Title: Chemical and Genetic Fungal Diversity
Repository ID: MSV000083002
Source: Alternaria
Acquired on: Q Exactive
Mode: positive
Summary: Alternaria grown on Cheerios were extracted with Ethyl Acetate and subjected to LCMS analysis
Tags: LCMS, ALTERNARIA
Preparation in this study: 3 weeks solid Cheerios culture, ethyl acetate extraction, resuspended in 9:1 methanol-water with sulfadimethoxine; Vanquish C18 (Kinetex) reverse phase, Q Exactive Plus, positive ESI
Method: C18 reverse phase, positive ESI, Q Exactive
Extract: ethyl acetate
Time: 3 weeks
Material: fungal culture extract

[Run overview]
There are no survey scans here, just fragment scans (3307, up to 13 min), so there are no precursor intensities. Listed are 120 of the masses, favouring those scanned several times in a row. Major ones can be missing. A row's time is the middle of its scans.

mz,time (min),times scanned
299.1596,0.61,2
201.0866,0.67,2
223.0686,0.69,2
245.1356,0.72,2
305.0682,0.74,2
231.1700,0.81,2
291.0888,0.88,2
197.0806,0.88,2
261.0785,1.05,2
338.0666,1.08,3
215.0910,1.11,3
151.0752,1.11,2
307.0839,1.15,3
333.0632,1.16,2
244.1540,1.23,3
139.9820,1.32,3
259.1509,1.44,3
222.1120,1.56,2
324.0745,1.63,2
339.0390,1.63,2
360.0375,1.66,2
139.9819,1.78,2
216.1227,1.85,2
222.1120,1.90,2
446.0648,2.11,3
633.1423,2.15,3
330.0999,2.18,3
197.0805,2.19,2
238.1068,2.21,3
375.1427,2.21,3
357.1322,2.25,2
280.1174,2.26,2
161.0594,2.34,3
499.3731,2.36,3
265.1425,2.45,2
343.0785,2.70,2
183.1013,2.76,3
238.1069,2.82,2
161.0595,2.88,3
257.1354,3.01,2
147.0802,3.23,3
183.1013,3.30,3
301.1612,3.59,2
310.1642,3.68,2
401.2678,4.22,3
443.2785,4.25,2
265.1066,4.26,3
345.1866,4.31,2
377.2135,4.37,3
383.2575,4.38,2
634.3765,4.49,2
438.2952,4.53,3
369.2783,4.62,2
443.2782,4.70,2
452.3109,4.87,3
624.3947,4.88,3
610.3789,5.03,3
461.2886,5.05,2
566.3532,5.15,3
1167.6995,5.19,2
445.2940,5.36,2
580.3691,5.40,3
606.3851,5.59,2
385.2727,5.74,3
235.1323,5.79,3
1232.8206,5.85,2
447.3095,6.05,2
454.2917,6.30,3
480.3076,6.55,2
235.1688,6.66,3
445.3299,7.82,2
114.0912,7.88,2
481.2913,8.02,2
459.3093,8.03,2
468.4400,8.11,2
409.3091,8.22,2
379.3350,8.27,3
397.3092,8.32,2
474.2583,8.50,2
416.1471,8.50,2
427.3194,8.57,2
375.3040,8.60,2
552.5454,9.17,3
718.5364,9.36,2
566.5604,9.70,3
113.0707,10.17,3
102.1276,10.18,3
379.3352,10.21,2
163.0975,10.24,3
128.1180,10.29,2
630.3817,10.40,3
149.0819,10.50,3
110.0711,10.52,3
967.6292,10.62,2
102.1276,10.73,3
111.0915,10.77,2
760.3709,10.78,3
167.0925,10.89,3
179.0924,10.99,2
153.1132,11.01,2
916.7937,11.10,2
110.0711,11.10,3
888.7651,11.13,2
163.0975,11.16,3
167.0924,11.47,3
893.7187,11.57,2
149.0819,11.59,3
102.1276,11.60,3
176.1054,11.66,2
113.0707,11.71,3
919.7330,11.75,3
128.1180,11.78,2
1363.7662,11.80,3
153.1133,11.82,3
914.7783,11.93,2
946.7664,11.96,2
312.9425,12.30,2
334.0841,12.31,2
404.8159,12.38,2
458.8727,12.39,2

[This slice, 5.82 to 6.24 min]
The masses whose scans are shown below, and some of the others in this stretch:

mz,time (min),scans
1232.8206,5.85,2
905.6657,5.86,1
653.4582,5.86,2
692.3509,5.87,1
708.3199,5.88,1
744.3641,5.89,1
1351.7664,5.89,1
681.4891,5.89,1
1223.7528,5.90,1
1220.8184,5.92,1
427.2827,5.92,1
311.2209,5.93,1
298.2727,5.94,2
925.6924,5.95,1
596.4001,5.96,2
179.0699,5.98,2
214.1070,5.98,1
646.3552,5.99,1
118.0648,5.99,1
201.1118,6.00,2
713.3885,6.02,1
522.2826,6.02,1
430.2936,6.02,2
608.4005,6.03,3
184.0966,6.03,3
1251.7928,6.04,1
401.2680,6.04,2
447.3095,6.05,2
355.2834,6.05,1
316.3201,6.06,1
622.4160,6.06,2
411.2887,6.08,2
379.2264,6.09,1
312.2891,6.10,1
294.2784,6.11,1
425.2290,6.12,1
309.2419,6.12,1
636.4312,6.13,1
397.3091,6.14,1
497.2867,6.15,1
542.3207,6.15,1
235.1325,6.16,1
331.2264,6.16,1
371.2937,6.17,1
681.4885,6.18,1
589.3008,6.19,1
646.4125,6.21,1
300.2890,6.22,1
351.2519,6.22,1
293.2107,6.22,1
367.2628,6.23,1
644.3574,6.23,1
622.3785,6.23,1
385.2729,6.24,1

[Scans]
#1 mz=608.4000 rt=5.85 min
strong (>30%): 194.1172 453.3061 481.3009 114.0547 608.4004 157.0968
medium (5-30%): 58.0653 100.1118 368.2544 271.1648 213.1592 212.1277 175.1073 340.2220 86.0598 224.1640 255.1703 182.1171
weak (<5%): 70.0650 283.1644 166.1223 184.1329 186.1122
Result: The ion is C31H54N5O7+. Estimated probability 1.00. Class: Peptidomimetics.
Fragment ions: 58.0653 C3H8N+; 70.0650 C4H8N+; 86.0598 C4H8NO+; 100.1118 C6H14N+; 114.0547 C5H8NO2+; 157.0968 C7H13N2O2+; 166.1223 C10H16NO+; 175.1073 C7H15N2O3+; 182.1171 C10H16NO2+; 184.1329 C10H18NO2+; 186.1122 C9H16NO3+; 194.1172 C11H16NO2+; 212.1277 C11H18NO3+; 213.1592 C11H21N2O2+; 224.1640 C13H22NO2+; 255.1703 C13H23N2O3+; 271.1648 C13H23N2O4+; 283.1644 C14H23N2O4+; 340.2220 C17H30N3O4+; 368.2544 C19H34N3O4+; 453.3061 C23H41N4O5+ (loss of C8H13NO2); 481.3009 C24H41N4O6+ (loss of C7H13NO); 608.4004 precursor

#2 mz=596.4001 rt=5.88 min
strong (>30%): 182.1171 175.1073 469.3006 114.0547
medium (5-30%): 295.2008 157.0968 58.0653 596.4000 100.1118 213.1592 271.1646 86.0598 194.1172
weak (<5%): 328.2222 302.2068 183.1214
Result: The ion is C30H54N5O7+. Estimated probability 1.00. Class: Peptidomimetics.
Fragment ions: 58.0653 C3H8N+; 86.0598 C4H8NO+; 100.1118 C6H14N+; 114.0547 C5H8NO2+; 157.0968 C7H13N2O2+; 175.1073 C7H15N2O3+; 182.1171 C10H16NO2+; 194.1172 C11H16NO2+; 213.1592 C11H21N2O2+; 271.1646 C13H23N2O4+; 295.2008 C16H27N2O3+; 302.2068 C14H28N3O4+; 328.2222 C16H30N3O4+; 469.3006 C23H41N4O6+ (loss of C7H13NO); 596.4000 precursor

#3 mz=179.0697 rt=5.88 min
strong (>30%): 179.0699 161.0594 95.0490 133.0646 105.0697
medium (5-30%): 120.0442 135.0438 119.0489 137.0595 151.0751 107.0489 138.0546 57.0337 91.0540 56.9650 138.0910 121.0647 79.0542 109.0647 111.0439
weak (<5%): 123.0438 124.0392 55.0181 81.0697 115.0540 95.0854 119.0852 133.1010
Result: Ion C10H11O3+, likely [M+H]+ of C10H10O3; structure open. Estimated probability 0.87.
Fragment ions: 55.0181 C3H3O+ (loss of C7H8O2); 57.0337 C3H5O+ (loss of C7H6O2); 79.0542 C6H7+ (loss of C4H4O3); 81.0697 C6H9+ (loss of C4H2O3); 91.0540 C7H7+ (loss of C3H4O3); 95.0490 C6H7O+ (loss of C4H4O2); 95.0854 C7H11+ (loss of C3O3); 105.0697 C8H9+ (loss of C2H2O3); 107.0489 C7H7O+ (loss of C3H4O2); 109.0647 C7H9O+ (loss of C3H2O2); 111.0439 C6H7O2+ (loss of C4H4O); 115.0540 C9H7+ (loss of CH2O2 + H2O); 119.0489 C8H7O+ (loss of C2H4O2); 121.0647 C8H9O+ (loss of C2H2O2); 123.0438 C7H7O2+ (loss of C3H4O); 133.0646 C9H9O+ (loss of CH2O2); 135.0438 C8H7O2+ (loss of C2H4O); 137.0595 C8H9O2+ (loss of C2H2O); 151.0751 C9H11O2+ (loss of CO); 161.0594 C10H9O2+ (loss of H2O); 179.0699 precursor

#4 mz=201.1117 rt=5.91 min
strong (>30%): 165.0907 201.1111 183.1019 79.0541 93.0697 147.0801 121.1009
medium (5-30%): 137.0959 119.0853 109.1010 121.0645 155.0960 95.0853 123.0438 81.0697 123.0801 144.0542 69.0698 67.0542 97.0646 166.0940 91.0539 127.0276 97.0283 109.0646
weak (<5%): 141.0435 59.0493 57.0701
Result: The ion is C10H17O4+. Estimated probability 1.00.
Fragment ions: 57.0701 C4H9+ (loss of C6H8O4); 59.0493 C3H7O+ (loss of C7H10O3); 67.0542 C5H7+ (loss of C5H10O4); 69.0698 C5H9+ (loss of C5H8O4); 79.0541 C6H7+ (loss of C4H10O4); 81.0697 C6H9+ (loss of C4H8O4); 91.0539 C7H7+; 93.0697 C7H9+ (loss of C3H8O4); 95.0853 C7H11+ (loss of C3H6O4); 97.0283 C5H5O2+ (loss of C5H12O2); 97.0646 C6H9O+ (loss of C4H8O3); 109.0646 C7H9O+ (loss of C3H8O3); 109.1010 C8H13+ (loss of C2H4O4); 119.0853 C9H11+; 121.0645 C8H9O+; 121.1009 C9H13+ (loss of CH4O4); 123.0438 C7H7O2+; 123.0801 C8H11O+ (loss of C2H6O3); 137.0959 C9H13O+ (loss of CH2O2 + H2O); 147.0801 C10H11O+ (loss of 3 H2O); 165.0907 C10H13O2+ (loss of 2 H2O); 183.1019 C10H15O3+ (loss of H2O); 201.1111 precursor

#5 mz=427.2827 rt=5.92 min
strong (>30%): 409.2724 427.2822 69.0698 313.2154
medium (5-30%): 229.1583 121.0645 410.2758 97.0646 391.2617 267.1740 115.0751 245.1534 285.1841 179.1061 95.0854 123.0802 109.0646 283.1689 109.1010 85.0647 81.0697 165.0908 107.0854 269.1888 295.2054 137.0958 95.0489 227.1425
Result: The ion is C27H39O4+. Estimated probability 1.00.
Fragment ions: 69.0698 C5H9+; 81.0697 C6H9+; 85.0647 C5H9O+; 95.0489 C6H7O+; 95.0854 C7H11+; 97.0646 C6H9O+; 107.0854 C8H11+; 109.0646 C7H9O+; 109.1010 C8H13+; 115.0751 C6H11O2+; 121.0645 C8H9O+; 123.0802 C8H11O+; 137.0958 C9H13O+; 165.0908 C10H13O2+; 179.1061 C11H15O2+; 227.1425 C16H19O+; 229.1583 C16H21O+ (loss of C11H18O3); 245.1534 C16H21O2+ (loss of C11H18O2); 267.1740 C19H23O+ (loss of C8H16O3); 269.1888 C19H25O+ (loss of C8H14O3); 283.1689 C19H23O2+ (loss of C8H16O2); 285.1841 C19H25O2+ (loss of C8H14O2); 295.2054 C21H27O+ (loss of C6H12O3); 313.2154 C21H29O2+ (loss of C6H10O2); 391.2617 C27H35O2+ (loss of 2 H2O); 409.2724 C27H37O3+ (loss of H2O); 427.2822 precursor

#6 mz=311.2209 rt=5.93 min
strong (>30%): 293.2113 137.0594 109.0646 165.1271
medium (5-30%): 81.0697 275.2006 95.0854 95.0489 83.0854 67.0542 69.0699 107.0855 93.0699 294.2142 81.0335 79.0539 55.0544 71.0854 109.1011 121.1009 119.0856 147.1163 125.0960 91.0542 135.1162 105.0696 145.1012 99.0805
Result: The ion is C18H31O4+. Estimated probability 1.00.
Fragment ions: 55.0544 C4H7+; 67.0542 C5H7+; 69.0699 C5H9+; 71.0854 C5H11+; 79.0539 C6H7+; 81.0335 C5H5O+; 81.0697 C6H9+; 83.0854 C6H11+; 91.0542 C7H7+; 93.0699 C7H9+; 95.0489 C6H7O+; 95.0854 C7H11+; 99.0805 C6H11O+; 105.0696 C8H9+; 107.0855 C8H11+; 109.0646 C7H9O+; 109.1011 C8H13+; 119.0856 C9H11+ (loss of C9H20O4); 121.1009 C9H13+ (loss of C9H18O4); 125.0960 C8H13O+ (loss of C10H18O3); 135.1162 C10H15+ (loss of C8H16O4); 137.0594 C8H9O2+ (loss of C10H22O2); 145.1012 C11H13+; 147.1163 C11H15+ (loss of C7H16O4); 165.1271 C11H17O+ (loss of C7H14O3); 275.2006 C18H27O2+ (loss of 2 H2O); 293.2113 C18H29O3+ (loss of H2O)

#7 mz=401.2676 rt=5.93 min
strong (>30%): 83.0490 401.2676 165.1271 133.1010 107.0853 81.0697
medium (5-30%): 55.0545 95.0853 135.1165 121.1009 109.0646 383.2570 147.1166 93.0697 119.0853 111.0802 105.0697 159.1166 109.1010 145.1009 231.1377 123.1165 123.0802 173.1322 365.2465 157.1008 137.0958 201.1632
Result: Ion C25H37O4+, likely [M+H]+ of C25H36O4; structure open. Estimated probability 0.73. Class: Prenol lipids.
Fragment ions: 55.0545 C4H7+; 81.0697 C6H9+; 83.0490 C5H7O+; 93.0697 C7H9+; 95.0853 C7H11+; 105.0697 C8H9+; 107.0853 C8H11+; 109.0646 C7H9O+; 109.1010 C8H13+; 111.0802 C7H11O+; 119.0853 C9H11+; 121.1009 C9H13+; 123.0802 C8H11O+; 123.1165 C9H15+; 133.1010 C10H13+; 135.1165 C10H15+; 137.0958 C9H13O+; 145.1009 C11H13+; 147.1166 C11H15+; 157.1008 C12H13+; 159.1166 C12H15+; 165.1271 C11H17O+; 173.1322 C13H17+; 201.1632 C15H21+; 231.1377 C15H19O2+ (loss of C10H18O2); 365.2465 C25H33O2+ (loss of 2 H2O); 383.2570 C25H35O3+ (loss of H2O); 401.2676 precursor

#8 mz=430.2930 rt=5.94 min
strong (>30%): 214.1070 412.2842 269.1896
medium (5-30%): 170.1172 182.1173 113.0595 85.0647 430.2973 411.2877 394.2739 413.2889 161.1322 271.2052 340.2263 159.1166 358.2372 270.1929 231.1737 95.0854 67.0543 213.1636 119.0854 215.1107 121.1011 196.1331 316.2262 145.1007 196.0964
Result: Level 3: C26H39NO4 | [M+H]+ | CCC(C)c1c(O)c(C(=O)C2C3C(C)CC(C)CC3C=CC2C2(C)OC2C)c(O)n1C or isomer.
Fragment ions: 95.0854 C7H11+; 119.0854 C9H11+; 121.1011 C9H13+; 145.1007 C11H13+; 159.1166 C12H15+; 161.1322 C12H17+; 170.1172 C9H16NO2+; 182.1173 C10H16NO2+; 196.0964 C10H14NO3+; 196.1331 C11H18NO2+; 213.1636 C16H21+; 214.1070 C10H16NO4+; 231.1737 C16H23O+ (loss of C10H17NO3); 316.2262 C20H30NO2+ (loss of C6H10O2); 340.2263 C22H30NO2+ (loss of C4H10O2); 358.2372 C22H32NO3+ (loss of C4H8O); 394.2739 C26H36NO2+ (loss of 2 H2O); 412.2842 C26H38NO3+ (loss of H2O); 430.2973 precursor

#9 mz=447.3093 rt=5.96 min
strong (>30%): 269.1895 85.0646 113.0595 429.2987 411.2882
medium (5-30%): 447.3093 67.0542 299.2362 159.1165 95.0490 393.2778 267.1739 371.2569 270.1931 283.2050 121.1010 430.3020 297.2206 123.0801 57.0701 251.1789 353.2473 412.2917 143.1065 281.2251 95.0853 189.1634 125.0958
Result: The ion is C27H43O5+. Estimated probability 1.00. Class: Steroids and steroid derivatives.
Fragment ions: 57.0701 C4H9+; 67.0542 C5H7+; 85.0646 C5H9O+; 95.0490 C6H7O+; 95.0853 C7H11+; 113.0595 C6H9O2+; 121.1010 C9H13+; 123.0801 C8H11O+; 125.0958 C8H13O+; 143.1065 C8H15O2+; 159.1165 C12H15+; 189.1634 C14H21+; 269.1895 C19H25O+ (loss of C8H18O4); 281.2251 C21H29+ (loss of C6H14O5); 283.2050 C20H27O+ (loss of C7H16O4); 297.2206 C21H29O+ (loss of C6H14O4); 299.2362 C21H31O+ (loss of C6H12O4); 353.2473 C24H33O2+; 371.2569 C24H35O3+ (loss of C3H8O2); 393.2778 C27H37O2+ (loss of 3 H2O); 411.2882 C27H39O3+ (loss of 2 H2O); 429.2987 C27H41O4+ (loss of H2O); 447.3093 precursor

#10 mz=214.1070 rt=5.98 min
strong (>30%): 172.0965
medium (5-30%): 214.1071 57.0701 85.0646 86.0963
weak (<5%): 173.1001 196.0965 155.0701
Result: The ion is C10H16NO4+. Estimated probability 1.00.
Fragment ions: 57.0701 C4H9+ (loss of C6H7NO4); 85.0646 C5H9O+ (loss of C5H7NO3); 86.0963 C5H12N+ (loss of C5H4O4); 155.0701 C8H11O3+ (loss of C2H5NO); 172.0965 C8H14NO3+ (loss of C2H2O); 196.0965 C10H14NO3+ (loss of H2O); 214.1071 precursor

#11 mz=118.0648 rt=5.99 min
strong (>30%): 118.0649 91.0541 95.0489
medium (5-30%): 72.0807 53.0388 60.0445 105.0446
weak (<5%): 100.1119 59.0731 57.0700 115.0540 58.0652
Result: The ion is C8H8N+. Estimated probability 1.00.
Fragment ions: 53.0388 C4H5+ (loss of C4H3N); 91.0541 C7H7+ (loss of HCN); 118.0649 precursor

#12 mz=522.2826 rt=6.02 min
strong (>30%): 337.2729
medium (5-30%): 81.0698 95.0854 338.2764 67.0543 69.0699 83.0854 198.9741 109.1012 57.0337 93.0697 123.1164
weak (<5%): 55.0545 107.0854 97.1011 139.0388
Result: The ion is C24H45NO9P+. Estimated probability 0.99. Class: Glycerophospholipids.
Fragment ions: 55.0545 C4H7+; 57.0337 C3H5O+; 67.0543 C5H7+; 69.0699 C5H9+; 81.0698 C6H9+; 83.0854 C6H11+; 93.0697 C7H9+; 95.0854 C7H11+; 97.1011 C7H13+; 107.0854 C8H11+; 109.1012 C8H13+; 123.1164 C9H15+; 139.0388 C7H7O3+; 337.2729 C21H37O3+ (loss of C3H8NO6P)

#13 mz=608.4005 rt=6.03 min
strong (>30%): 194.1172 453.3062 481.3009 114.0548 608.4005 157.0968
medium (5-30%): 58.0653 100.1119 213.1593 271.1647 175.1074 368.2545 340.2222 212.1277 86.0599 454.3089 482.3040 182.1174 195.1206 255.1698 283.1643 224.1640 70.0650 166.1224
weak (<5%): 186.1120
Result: Ion C31H54N5O7+, likely [M+H]+ of C31H53N5O7; structure open. Estimated probability 1.00. Class: Peptidomimetics.
Fragment ions: 58.0653 C3H8N+; 70.0650 C4H8N+; 86.0599 C4H8NO+; 100.1119 C6H14N+; 114.0548 C5H8NO2+; 157.0968 C7H13N2O2+; 166.1224 C10H16NO+; 175.1074 C7H15N2O3+; 182.1174 C10H16NO2+; 186.1120 C9H16NO3+; 194.1172 C11H16NO2+; 212.1277 C11H18NO3+; 213.1593 C11H21N2O2+; 224.1640 C13H22NO2+; 255.1698 C13H23N2O3+; 271.1647 C13H23N2O4+; 283.1643 C14H23N2O4+; 340.2222 C17H30N3O4+; 368.2545 C19H34N3O4+; 453.3062 C23H41N4O5+ (loss of C8H13NO2); 481.3009 C24H41N4O6+ (loss of C7H13NO); 608.4005 precursor
Ranked candidates for C31H53N5O7 [M+H]+: 0.07 CCC(C)C1NC(=O)C2CCCN2C(=O)C(C(C)CC)OC(=O)CCNC(=O)C(C)N(C)C(=O)C(C(C)CC)N(C)C1=O; 0.06 CCC(C)C1N=C(O)C2CCCN2C(=O)C(CC(C)C)OC(=O)CCN=C(O)C(C)N(C)C(=O)C(C(C)CC)N(C)C1=O; 0.87 something else

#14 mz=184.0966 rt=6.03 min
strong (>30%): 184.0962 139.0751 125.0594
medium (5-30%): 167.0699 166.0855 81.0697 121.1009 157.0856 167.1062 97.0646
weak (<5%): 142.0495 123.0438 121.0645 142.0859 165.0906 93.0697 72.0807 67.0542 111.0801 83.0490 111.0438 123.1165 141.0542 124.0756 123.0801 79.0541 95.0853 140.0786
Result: Ion C9H14NO3+, likely [M+H]+ of C9H13NO3; structure open. Estimated probability 0.93.
Fragment ions: 67.0542 C5H7+ (loss of C4H7NO3); 72.0807 C4H10N+ (loss of C5H4O3); 79.0541 C6H7+ (loss of C3H7NO3); 81.0697 C6H9+ (loss of C3H5NO3); 83.0490 C5H7O+ (loss of C4H7NO2); 93.0697 C7H9+ (loss of C2H5NO3); 95.0853 C7H11+ (loss of C2H3NO3); 97.0646 C6H9O+ (loss of C3H5NO2); 111.0438 C6H7O2+ (loss of C3H7NO); 111.0801 C7H11O+ (loss of C2H3NO2); 121.0645 C8H9O+ (loss of CH5NO2); 123.0438 C7H7O2+ (loss of C2H7NO); 123.0801 C8H11O+ (loss of CH3NO2); 124.0756 C7H10NO+ (loss of C2H4O2); 125.0594 C7H9O2+ (loss of C2H5NO); 139.0751 C8H11O2+ (loss of CH3NO); 141.0542 C7H9O3+ (loss of C2H5N); 142.0495 C6H8NO3+ (loss of C3H6); 142.0859 C7H12NO2+ (loss of C2H2O); 157.0856 C8H13O3+ (loss of HCN); 166.0855 C9H12NO2+ (loss of H2O); 167.0699 C9H11O3+ (loss of NH3); 184.0962 precursor
Ranked candidates for C9H13NO3 [M+H]+: 0.20 3-Aipta, CC(=O)C1=C(O)C(C(C)C)NC1=O; 0.80 something else

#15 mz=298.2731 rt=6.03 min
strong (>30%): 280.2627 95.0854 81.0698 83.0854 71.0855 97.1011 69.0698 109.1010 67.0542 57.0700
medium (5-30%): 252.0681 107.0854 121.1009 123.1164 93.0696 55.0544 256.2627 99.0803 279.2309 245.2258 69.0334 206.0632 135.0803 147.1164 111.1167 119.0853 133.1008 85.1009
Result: The ion is C18H36NO2+. Estimated probability 1.00.
Fragment ions: 55.0544 C4H7+; 57.0700 C4H9+; 67.0542 C5H7+; 69.0334 C4H5O+; 69.0698 C5H9+; 71.0855 C5H11+; 81.0698 C6H9+; 83.0854 C6H11+; 85.1009 C6H13+; 93.0696 C7H9+; 95.0854 C7H11+; 97.1011 C7H13+; 99.0803 C6H11O+ (loss of C12H25NO); 107.0854 C8H11+; 109.1010 C8H13+ (loss of C10H23NO2); 111.1167 C8H15+ (loss of C10H21NO2); 119.0853 C9H11+; 121.1009 C9H13+; 123.1164 C9H15+ (loss of C9H21NO2); 133.1008 C10H13+; 135.0803 C9H11O+; 147.1164 C11H15+; 245.2258 C18H29+ (loss of 2 H2O + NH3); 256.2627 C16H34NO+ (loss of C2H2O); 280.2627 C18H34NO+ (loss of H2O)

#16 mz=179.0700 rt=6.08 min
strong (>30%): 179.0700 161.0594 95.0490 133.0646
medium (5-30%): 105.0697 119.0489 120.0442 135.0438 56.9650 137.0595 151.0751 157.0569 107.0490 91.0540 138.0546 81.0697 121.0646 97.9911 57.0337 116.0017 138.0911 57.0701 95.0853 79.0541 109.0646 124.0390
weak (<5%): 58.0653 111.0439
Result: Ion C10H11O3+, likely [M+H]+ of C10H10O3; structure open. Estimated probability 0.89.
Fragment ions: 57.0337 C3H5O+ (loss of C7H6O2); 79.0541 C6H7+ (loss of C4H4O3); 81.0697 C6H9+ (loss of C4H2O3); 91.0540 C7H7+ (loss of C3H4O3); 95.0490 C6H7O+ (loss of C4H4O2); 95.0853 C7H11+ (loss of C3O3); 105.0697 C8H9+ (loss of C2H2O3); 107.0490 C7H7O+ (loss of C3H4O2); 109.0646 C7H9O+ (loss of C3H2O2); 111.0439 C6H7O2+ (loss of C4H4O); 119.0489 C8H7O+ (loss of C2H4O2); 121.0646 C8H9O+ (loss of C2H2O2); 133.0646 C9H9O+ (loss of CH2O2); 135.0438 C8H7O2+ (loss of C2H4O); 137.0595 C8H9O2+ (loss of C2H2O); 151.0751 C9H11O2+ (loss of CO); 161.0594 C10H9O2+ (loss of H2O); 179.0700 precursor

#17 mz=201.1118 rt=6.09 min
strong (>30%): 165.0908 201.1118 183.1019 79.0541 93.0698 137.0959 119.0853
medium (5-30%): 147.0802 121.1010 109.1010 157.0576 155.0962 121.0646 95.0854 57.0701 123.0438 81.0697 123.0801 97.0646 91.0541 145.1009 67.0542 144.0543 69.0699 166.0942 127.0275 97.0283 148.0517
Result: The ion is C10H17O4+. Estimated probability 1.00.
Fragment ions: 57.0701 C4H9+ (loss of C6H8O4); 67.0542 C5H7+ (loss of C5H10O4); 69.0699 C5H9+ (loss of C5H8O4); 79.0541 C6H7+ (loss of C4H10O4); 81.0697 C6H9+ (loss of C4H8O4); 91.0541 C7H7+; 93.0698 C7H9+ (loss of C3H8O4); 95.0854 C7H11+ (loss of C3H6O4); 97.0283 C5H5O2+ (loss of C5H12O2); 97.0646 C6H9O+ (loss of C4H8O3); 109.1010 C8H13+ (loss of C2H4O4); 119.0853 C9H11+; 121.0646 C8H9O+; 121.1010 C9H13+ (loss of CH4O4); 123.0438 C7H7O2+; 123.0801 C8H11O+ (loss of C2H6O3); 137.0959 C9H13O+ (loss of CH2O2 + H2O); 147.0802 C10H11O+ (loss of 3 H2O); 165.0908 C10H13O2+ (loss of 2 H2O); 183.1019 C10H15O3+ (loss of H2O); 201.1118 precursor

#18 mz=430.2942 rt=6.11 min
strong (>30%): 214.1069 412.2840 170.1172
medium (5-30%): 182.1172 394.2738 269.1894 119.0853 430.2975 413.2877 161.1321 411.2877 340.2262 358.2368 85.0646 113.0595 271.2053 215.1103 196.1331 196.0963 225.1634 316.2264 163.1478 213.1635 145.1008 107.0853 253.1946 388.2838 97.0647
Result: [M+H]+ of C26H39NO4; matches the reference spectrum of CC1CC(C)CC2C=CC(C3(C)OC3C)C(C(=O)c3c(O)c(C(C)CC)n(C)c3O)C12.
Fragment ions: 97.0647 C6H9O+; 107.0853 C8H11+; 119.0853 C9H11+; 145.1008 C11H13+; 161.1321 C12H17+; 163.1478 C12H19+; 170.1172 C9H16NO2+ (piece *c1c(O)c(C(C)CC)n(C)c1O); 182.1172 C10H16NO2+; 196.0963 C10H14NO3+ (piece *C(=O)c1c(O)c(C(C)CC)n(C)c1O); 196.1331 C11H18NO2+; 213.1635 C16H21+; 214.1069 C10H16NO4+; 225.1634 C17H21+; 316.2264 C20H30NO2+ (loss of C6H10O2); 340.2262 C22H30NO2+ (loss of C4H10O2); 358.2368 C22H32NO3+ (piece *C1C=CC2CC(C)CC(C)C2C1C(=O)c1c(O)c(C(C)CC)n(C)c1O); 388.2838 C24H38NO3+ (loss of C2H2O); 394.2738 C26H36NO2+ (loss of 2 H2O); 412.2840 C26H38NO3+ (loss of H2O); 430.2975 precursor

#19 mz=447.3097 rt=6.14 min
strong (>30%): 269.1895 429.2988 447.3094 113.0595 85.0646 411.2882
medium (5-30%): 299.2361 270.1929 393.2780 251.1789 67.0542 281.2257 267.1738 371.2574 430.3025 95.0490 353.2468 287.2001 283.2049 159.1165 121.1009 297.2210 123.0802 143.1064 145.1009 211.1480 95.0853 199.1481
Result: The ion is C27H43O5+. Estimated probability 1.00. Class: Steroids and steroid derivatives.
Fragment ions: 67.0542 C5H7+; 85.0646 C5H9O+; 95.0490 C6H7O+; 95.0853 C7H11+; 113.0595 C6H9O2+; 121.1009 C9H13+; 123.0802 C8H11O+; 143.1064 C8H15O2+; 145.1009 C11H13+; 159.1165 C12H15+; 199.1481 C15H19+; 211.1480 C16H19+; 269.1895 C19H25O+ (loss of C8H18O4); 281.2257 C21H29+ (loss of C6H14O5); 283.2049 C20H27O+ (loss of C7H16O4); 287.2001 C19H27O2+ (loss of C8H16O3); 297.2210 C21H29O+ (loss of C6H14O4); 299.2361 C21H31O+ (loss of C6H12O4); 353.2468 C24H33O2+; 371.2574 C24H35O3+ (loss of C3H8O2); 393.2780 C27H37O2+ (loss of 3 H2O); 411.2882 C27H39O3+ (loss of 2 H2O); 429.2988 C27H41O4+ (loss of H2O); 447.3094 precursor

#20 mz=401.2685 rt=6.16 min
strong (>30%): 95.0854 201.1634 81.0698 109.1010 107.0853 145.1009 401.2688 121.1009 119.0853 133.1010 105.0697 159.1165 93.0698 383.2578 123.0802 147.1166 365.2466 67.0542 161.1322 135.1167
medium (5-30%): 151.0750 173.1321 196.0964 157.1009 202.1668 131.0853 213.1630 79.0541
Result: The ion is C25H37O4+. Estimated probability 1.00.
Fragment ions: 67.0542 C5H7+; 79.0541 C6H7+; 81.0698 C6H9+; 93.0698 C7H9+; 95.0854 C7H11+; 105.0697 C8H9+; 107.0853 C8H11+; 109.1010 C8H13+; 119.0853 C9H11+; 121.1009 C9H13+; 123.0802 C8H11O+; 131.0853 C10H11+; 133.1010 C10H13+; 135.1167 C10H15+; 145.1009 C11H13+; 147.1166 C11H15+; 151.0750 C9H11O2+; 157.1009 C12H13+; 159.1165 C12H15+; 161.1322 C12H17+; 173.1321 C13H17+; 201.1634 C15H21+; 213.1630 C16H21+ (loss of C9H16O4); 365.2466 C25H33O2+ (loss of 2 H2O); 383.2578 C25H35O3+ (loss of H2O); 401.2688 precursor

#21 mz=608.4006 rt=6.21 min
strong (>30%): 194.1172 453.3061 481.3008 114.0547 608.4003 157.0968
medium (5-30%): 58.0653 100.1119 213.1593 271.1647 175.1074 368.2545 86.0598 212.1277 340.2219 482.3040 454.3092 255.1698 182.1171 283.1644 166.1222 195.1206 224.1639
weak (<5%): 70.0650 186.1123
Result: Ion C31H54N5O7+, likely [M+H]+ of C31H53N5O7; structure open. Estimated probability 1.00. Class: Peptidomimetics.
Fragment ions: 58.0653 C3H8N+; 70.0650 C4H8N+; 86.0598 C4H8NO+; 100.1119 C6H14N+; 114.0547 C5H8NO2+; 157.0968 C7H13N2O2+; 166.1222 C10H16NO+; 175.1074 C7H15N2O3+; 182.1171 C10H16NO2+; 186.1123 C9H16NO3+; 194.1172 C11H16NO2+; 212.1277 C11H18NO3+; 213.1593 C11H21N2O2+; 224.1639 C13H22NO2+; 255.1698 C13H23N2O3+; 271.1647 C13H23N2O4+; 283.1644 C14H23N2O4+; 340.2219 C17H30N3O4+; 368.2545 C19H34N3O4+; 453.3061 C23H41N4O5+ (loss of C8H13NO2); 481.3008 C24H41N4O6+ (loss of C7H13NO); 608.4003 precursor
Ranked candidates for C31H53N5O7 [M+H]+: 0.07 CCC(C)C1NC(=O)C2CCCN2C(=O)C(C(C)CC)OC(=O)CCNC(=O)C(C)N(C)C(=O)C(C(C)CC)N(C)C1=O; 0.06 CCC(C)C1N=C(O)C2CCCN2C(=O)C(CC(C)C)OC(=O)CCN=C(O)C(C)N(C)C(=O)C(C(C)CC)N(C)C1=O; 0.87 something else

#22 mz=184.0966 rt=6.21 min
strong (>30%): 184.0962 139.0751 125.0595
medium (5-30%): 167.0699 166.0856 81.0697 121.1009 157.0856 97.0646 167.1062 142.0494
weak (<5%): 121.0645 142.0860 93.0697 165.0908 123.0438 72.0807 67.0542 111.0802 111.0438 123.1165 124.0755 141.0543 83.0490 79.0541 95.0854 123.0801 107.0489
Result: Ion C9H14NO3+, likely [M+H]+ of C9H13NO3; structure open. Estimated probability 0.93.
Fragment ions: 67.0542 C5H7+ (loss of C4H7NO3); 72.0807 C4H10N+ (loss of C5H4O3); 79.0541 C6H7+ (loss of C3H7NO3); 81.0697 C6H9+ (loss of C3H5NO3); 83.0490 C5H7O+ (loss of C4H7NO2); 93.0697 C7H9+ (loss of C2H5NO3); 95.0854 C7H11+ (loss of C2H3NO3); 97.0646 C6H9O+ (loss of C3H5NO2); 107.0489 C7H7O+ (loss of C2H7NO2); 111.0438 C6H7O2+ (loss of C3H7NO); 111.0802 C7H11O+ (loss of C2H3NO2); 121.0645 C8H9O+ (loss of CH5NO2); 123.0438 C7H7O2+ (loss of C2H7NO); 123.0801 C8H11O+ (loss of CH3NO2); 124.0755 C7H10NO+ (loss of C2H4O2); 125.0595 C7H9O2+ (loss of C2H5NO); 139.0751 C8H11O2+ (loss of CH3NO); 141.0543 C7H9O3+ (loss of C2H5N); 142.0494 C6H8NO3+ (loss of C3H6); 142.0860 C7H12NO2+ (loss of C2H2O); 157.0856 C8H13O3+ (loss of HCN); 166.0856 C9H12NO2+ (loss of H2O); 167.0699 C9H11O3+ (loss of NH3); 184.0962 precursor
Ranked candidates for C9H13NO3 [M+H]+: 0.20 3-Aipta, CC(=O)C1=C(O)C(C(C)C)NC1=O; 0.80 something else

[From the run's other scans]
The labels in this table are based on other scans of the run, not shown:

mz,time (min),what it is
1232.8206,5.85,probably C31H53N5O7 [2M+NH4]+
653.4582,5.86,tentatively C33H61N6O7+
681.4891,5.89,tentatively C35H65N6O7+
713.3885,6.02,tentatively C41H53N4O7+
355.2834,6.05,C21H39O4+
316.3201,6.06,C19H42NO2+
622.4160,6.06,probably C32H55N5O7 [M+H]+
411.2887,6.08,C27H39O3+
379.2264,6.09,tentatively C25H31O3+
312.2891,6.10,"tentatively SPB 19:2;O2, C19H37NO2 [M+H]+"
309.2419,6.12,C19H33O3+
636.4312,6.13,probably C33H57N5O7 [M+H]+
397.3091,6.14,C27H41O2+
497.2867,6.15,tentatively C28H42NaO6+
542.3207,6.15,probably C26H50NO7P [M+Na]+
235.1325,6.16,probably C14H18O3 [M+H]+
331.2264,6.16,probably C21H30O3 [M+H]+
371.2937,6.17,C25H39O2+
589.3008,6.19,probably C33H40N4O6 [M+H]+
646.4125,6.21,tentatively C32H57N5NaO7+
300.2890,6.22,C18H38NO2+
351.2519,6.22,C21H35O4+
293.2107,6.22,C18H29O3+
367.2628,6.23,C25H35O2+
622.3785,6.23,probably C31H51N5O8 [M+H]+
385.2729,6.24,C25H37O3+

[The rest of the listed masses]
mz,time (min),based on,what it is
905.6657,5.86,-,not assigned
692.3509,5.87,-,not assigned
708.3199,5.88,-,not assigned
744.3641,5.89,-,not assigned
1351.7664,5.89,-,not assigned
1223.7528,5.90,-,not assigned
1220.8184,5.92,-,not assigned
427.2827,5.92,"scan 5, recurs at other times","C27H39O4+ (perhaps background, or a peak's tail)"
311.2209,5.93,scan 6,C18H31O4+
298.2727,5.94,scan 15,C18H36NO2+
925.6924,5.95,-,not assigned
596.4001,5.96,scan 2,C30H54N5O7+
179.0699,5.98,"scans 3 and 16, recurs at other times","probably C10H10O3 [M+H]+ (perhaps background, or a peak's tail)"
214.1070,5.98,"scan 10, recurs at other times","C10H16NO4+ (perhaps background, or a peak's tail)"
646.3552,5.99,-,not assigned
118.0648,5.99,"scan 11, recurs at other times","C8H8N+ (perhaps background, or a peak's tail)"
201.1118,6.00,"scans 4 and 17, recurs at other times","C10H17O4+ (perhaps background, or a peak's tail)"
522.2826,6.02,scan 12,C24H45NO9P+
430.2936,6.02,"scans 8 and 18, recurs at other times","putatively CCC(C)c1c(O)c(C(=O)C2C3C(C)CC(C)CC3C=CC2C2(C)OC2C)c(O)n1C, C26H39NO4 [M+H]+ (perhaps background, or a peak's tail)"
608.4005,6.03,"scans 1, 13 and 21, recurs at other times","probably C31H53N5O7 [M+H]+ (perhaps background, or a peak's tail)"
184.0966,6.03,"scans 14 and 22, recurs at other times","probably C9H13NO3 [M+H]+ (perhaps background, or a peak's tail)"
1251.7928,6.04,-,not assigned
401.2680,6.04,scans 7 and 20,probably C25H36O4 [M+H]+
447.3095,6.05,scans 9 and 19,C27H43O5+
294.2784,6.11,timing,probably [M+H-H2O]+ of the molecule that gives 312.2891 (tentatively SPB 19:2;O2)
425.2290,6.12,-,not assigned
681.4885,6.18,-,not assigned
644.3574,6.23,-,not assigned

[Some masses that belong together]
- At 6.10 min, 2 masses probably come from one molecule, tentatively SPB 19:2;O2 (C19H37NO2): 312.2891 [M+H]+ and 294.2784 [M+H-H2O]+.